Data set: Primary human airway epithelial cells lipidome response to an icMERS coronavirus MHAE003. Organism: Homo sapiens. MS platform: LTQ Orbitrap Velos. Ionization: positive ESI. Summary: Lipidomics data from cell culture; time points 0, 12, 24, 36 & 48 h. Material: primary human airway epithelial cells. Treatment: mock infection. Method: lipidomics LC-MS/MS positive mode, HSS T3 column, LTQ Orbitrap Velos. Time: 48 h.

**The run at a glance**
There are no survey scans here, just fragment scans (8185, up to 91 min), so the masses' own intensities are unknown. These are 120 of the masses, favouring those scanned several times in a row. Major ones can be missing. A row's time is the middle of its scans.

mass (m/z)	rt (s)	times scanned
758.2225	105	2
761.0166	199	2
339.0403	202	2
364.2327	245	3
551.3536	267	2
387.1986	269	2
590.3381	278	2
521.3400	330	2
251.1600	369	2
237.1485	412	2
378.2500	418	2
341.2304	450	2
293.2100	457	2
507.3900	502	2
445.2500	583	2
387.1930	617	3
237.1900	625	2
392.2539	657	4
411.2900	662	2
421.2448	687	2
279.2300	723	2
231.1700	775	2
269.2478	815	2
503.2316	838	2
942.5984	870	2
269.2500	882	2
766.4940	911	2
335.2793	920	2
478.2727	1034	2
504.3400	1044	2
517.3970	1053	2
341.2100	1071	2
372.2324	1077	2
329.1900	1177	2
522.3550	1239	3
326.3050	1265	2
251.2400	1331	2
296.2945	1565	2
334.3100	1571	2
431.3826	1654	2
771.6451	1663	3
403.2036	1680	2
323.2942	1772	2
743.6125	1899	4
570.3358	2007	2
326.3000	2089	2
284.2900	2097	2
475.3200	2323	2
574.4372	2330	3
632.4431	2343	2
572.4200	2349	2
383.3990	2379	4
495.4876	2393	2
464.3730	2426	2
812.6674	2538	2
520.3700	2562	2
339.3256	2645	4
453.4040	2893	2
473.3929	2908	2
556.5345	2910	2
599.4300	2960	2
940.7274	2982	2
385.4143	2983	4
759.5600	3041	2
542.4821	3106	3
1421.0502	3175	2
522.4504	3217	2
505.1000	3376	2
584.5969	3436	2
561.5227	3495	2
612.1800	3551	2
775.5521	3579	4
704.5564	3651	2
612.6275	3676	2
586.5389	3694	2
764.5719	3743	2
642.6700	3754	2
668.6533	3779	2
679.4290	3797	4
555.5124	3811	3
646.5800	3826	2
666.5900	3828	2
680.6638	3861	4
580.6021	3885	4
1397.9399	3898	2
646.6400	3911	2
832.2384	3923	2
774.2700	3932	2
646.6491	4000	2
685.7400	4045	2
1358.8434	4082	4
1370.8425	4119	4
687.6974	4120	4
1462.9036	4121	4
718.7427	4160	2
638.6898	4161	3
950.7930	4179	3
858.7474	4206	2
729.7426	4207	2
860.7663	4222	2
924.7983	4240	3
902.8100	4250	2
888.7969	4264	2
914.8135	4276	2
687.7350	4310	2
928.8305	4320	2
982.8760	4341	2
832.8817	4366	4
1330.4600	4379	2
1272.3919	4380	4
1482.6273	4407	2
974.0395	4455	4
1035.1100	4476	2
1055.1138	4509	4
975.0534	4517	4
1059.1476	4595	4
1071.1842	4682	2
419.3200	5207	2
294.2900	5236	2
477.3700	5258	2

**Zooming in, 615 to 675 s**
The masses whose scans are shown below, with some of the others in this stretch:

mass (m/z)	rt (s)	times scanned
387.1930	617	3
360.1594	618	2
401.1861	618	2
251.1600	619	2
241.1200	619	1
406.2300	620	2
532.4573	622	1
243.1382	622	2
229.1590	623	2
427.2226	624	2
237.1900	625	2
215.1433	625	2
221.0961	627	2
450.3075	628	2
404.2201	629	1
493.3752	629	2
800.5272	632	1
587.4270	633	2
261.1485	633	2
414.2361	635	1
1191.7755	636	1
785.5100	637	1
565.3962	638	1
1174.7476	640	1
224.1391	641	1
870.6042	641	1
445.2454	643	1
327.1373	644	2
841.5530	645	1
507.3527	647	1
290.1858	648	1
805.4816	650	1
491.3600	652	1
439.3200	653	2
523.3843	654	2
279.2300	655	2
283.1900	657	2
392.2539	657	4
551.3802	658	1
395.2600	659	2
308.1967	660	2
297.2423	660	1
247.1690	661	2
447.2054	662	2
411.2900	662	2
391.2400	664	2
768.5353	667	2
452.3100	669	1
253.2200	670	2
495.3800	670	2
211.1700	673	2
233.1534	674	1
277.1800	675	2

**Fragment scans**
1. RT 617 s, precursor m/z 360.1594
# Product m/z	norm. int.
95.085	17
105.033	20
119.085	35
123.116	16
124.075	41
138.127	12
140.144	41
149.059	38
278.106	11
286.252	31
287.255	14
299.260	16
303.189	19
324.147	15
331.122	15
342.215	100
Low-mass fragments fit 140.144 C9H18N+, 123.116 C9H15+, 119.085 C9H11+, 95.085 C7H11+.

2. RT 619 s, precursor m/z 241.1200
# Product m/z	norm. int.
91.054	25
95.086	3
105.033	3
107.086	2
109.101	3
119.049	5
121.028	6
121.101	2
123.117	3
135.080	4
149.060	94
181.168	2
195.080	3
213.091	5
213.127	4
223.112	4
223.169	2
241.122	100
Low-mass fragments fit 91.054 C7H7+. Commonly read as 91.054 (benzyl or tropylium), though other structures fit. Ranked ion formulas (unconfirmed): C11H18ClN4+ 0.18.

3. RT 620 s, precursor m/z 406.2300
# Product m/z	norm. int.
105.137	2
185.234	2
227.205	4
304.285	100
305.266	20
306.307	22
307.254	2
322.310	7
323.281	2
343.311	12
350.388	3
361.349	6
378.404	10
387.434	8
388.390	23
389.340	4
Composition C21H32N3O5+; not identified further. A better scan would help confirm this. Much of the strong signal is not assigned to this ion.

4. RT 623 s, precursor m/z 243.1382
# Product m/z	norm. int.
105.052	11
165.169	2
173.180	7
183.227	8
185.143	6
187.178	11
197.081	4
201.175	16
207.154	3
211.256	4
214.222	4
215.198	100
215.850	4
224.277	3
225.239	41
Ion formula probably C16H19O2+. A better scan would help confirm this. Much of the strong signal is not assigned to this ion.

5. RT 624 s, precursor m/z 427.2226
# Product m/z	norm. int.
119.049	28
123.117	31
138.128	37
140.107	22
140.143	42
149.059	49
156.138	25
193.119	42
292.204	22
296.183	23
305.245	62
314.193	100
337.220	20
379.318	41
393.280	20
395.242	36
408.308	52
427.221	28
Low-mass fragments fit 140.143 C9H18N+, 140.107 C8H14NO+, 138.128 C9H16N+, 123.117 C9H15+.

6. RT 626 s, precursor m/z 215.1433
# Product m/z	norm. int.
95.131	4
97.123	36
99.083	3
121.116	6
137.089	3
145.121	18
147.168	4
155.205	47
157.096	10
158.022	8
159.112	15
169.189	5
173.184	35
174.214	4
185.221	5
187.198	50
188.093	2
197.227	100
Composition C15H19O+; not identified further. A better scan would help confirm this. Much of the strong signal is not assigned to this ion.

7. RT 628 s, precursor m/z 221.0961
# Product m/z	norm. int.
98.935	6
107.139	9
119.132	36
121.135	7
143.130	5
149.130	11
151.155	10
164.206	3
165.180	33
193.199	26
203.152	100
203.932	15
Composition C16H13O+; not identified further. A better scan would help confirm this. Much of the strong signal is not assigned to this ion.

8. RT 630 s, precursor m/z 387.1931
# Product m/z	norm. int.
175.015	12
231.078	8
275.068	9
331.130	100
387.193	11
Losses from the precursor: C4H8 to 331.130. Ranked ion formulas (unconfirmed): C19H32O6P+ 0.14. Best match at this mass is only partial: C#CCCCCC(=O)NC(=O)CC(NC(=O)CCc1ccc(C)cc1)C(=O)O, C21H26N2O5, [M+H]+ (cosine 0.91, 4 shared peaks).

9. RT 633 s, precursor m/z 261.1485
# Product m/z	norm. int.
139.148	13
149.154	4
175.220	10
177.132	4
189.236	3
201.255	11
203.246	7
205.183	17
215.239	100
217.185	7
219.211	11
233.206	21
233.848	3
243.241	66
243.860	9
Composition C16H21O3+; not identified further. A better scan would help confirm this. Much of the strong signal is not assigned to this ion.

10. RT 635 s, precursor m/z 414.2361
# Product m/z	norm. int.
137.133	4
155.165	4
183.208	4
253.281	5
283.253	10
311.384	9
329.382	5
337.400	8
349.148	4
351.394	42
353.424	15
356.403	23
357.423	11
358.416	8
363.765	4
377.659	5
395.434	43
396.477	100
Ion formula probably C21H33N3NaO4+. Another ion of the same compound would help confirm this.

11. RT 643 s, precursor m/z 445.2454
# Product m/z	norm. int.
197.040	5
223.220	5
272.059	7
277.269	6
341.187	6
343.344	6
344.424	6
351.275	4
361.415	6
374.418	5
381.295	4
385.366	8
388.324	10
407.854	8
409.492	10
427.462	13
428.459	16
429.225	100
Reads as siloxane background ion. A better scan would help confirm this.

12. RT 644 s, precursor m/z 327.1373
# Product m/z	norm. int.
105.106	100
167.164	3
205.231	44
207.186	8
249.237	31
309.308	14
Composition C23H19O2+; not identified further. A better scan would help confirm this. Much of the strong signal is not assigned to this ion.

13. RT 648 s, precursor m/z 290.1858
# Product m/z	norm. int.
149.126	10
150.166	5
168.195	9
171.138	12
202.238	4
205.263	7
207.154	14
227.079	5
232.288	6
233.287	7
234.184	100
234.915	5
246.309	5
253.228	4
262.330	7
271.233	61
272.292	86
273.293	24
Ion formula probably C16H24N3O2+. A better scan would help confirm this.

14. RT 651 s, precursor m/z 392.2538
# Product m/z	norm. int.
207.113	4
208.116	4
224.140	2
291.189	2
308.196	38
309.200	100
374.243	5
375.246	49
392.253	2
Ion formula probably C21H34N3O4+. A better scan would help confirm this. Much of the strong signal is not assigned to this ion.

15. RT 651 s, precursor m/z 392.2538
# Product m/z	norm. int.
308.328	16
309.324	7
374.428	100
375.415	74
Composition C21H34N3O4+; not identified further. A better scan would help confirm this. Much of the strong signal is not assigned to this ion.

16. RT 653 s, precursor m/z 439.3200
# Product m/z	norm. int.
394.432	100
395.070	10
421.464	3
Ion formula probably C29H43O3+. Much of the strong signal is not assigned to this ion.

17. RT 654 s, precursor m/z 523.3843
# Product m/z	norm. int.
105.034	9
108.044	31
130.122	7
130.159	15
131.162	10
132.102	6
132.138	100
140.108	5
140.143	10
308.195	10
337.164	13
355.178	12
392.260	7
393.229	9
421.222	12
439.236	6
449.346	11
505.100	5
Low-mass fragments fit 140.143 C9H18N+, 140.108 C8H14NO+, 132.138 C7H18NO+, 130.159 C8H20N+.

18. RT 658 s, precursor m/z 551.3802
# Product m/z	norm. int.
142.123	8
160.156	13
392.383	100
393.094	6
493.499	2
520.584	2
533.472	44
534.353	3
Low-mass fragments fit 160.156 C6H18N5+, 142.123 C8H16NO+.

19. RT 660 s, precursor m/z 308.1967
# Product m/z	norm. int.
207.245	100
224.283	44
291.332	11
Ion formula probably C16H26N3O3+. Much of the strong signal is not assigned to this ion.

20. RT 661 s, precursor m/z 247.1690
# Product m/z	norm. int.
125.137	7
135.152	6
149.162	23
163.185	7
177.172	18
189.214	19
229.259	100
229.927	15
Composition C16H23O2+; not identified further. A better scan would help confirm this. Much of the strong signal is not assigned to this ion.

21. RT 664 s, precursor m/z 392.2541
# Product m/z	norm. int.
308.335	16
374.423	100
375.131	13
Composition C21H34N3O4+; not identified further. A better scan would help confirm this. Much of the strong signal is not assigned to this ion.

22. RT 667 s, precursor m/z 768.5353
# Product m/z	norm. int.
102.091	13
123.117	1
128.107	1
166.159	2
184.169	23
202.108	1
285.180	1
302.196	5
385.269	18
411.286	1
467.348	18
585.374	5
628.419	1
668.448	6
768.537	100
Low-mass fragments fit 166.159 C11H20N+, 123.117 C9H15+.

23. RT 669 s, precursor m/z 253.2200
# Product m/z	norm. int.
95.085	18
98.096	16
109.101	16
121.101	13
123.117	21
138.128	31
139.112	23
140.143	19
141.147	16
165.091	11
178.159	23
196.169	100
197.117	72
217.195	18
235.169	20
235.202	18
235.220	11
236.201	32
Unassigned.

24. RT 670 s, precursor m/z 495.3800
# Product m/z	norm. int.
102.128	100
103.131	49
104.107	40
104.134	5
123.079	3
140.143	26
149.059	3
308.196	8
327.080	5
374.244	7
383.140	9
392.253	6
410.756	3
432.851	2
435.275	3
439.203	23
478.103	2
Low-mass fragments fit 140.143 C9H18N+, 104.107 C5H14NO+, 102.128 C6H16N+. Commonly read as 104.107 (choline), though other structures fit.

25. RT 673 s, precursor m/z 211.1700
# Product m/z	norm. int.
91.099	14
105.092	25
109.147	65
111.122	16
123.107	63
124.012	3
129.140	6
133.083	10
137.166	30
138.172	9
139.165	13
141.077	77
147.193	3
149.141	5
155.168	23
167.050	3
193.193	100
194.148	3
Composition C13H23O2+; not identified further. A better scan would help confirm this. Much of the strong signal is not assigned to this ion.

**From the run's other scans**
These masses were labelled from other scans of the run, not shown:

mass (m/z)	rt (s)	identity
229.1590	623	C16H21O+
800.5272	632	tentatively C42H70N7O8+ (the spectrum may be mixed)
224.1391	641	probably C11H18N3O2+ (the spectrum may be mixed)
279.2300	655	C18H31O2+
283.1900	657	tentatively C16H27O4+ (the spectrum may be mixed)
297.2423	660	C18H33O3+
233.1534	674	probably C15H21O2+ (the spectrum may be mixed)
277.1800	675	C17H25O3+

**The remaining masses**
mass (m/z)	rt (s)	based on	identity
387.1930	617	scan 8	unknown
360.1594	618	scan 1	unknown
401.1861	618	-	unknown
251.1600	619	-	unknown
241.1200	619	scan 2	unknown
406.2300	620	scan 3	probably C21H32N3O5+ (the spectrum may be mixed)
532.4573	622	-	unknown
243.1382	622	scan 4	tentatively C16H19O2+ (the spectrum may be mixed)
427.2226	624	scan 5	unknown
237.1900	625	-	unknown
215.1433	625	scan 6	probably C15H19O+ (the spectrum may be mixed)
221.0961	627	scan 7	probably C16H13O+ (the spectrum may be mixed)
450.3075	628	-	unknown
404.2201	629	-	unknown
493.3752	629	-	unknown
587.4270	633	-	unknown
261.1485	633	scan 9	probably C16H21O3+ (the spectrum may be mixed)
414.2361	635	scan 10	tentatively C21H33N3NaO4+
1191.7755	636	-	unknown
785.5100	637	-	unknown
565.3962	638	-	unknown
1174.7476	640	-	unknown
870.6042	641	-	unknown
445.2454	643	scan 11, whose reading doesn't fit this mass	unknown
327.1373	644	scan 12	probably C23H19O2+ (the spectrum may be mixed)
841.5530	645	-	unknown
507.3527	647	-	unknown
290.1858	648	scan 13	tentatively C16H24N3O2+
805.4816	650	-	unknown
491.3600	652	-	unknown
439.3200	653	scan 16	tentatively C29H43O3+ (the spectrum may be mixed)
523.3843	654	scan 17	unknown
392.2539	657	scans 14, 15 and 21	tentatively C21H34N3O4+ (the spectrum may be mixed)
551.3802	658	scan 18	unknown
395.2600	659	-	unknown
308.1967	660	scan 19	tentatively C16H26N3O3+ (the spectrum may be mixed)
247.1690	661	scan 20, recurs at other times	probably C16H23O2+ (the spectrum may be mixed) (perhaps background, or a peak's tail)
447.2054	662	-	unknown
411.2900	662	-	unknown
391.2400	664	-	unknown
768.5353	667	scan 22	unknown
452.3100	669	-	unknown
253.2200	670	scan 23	unknown
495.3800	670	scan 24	unknown
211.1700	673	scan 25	probably C13H23O2+ (the spectrum may be mixed)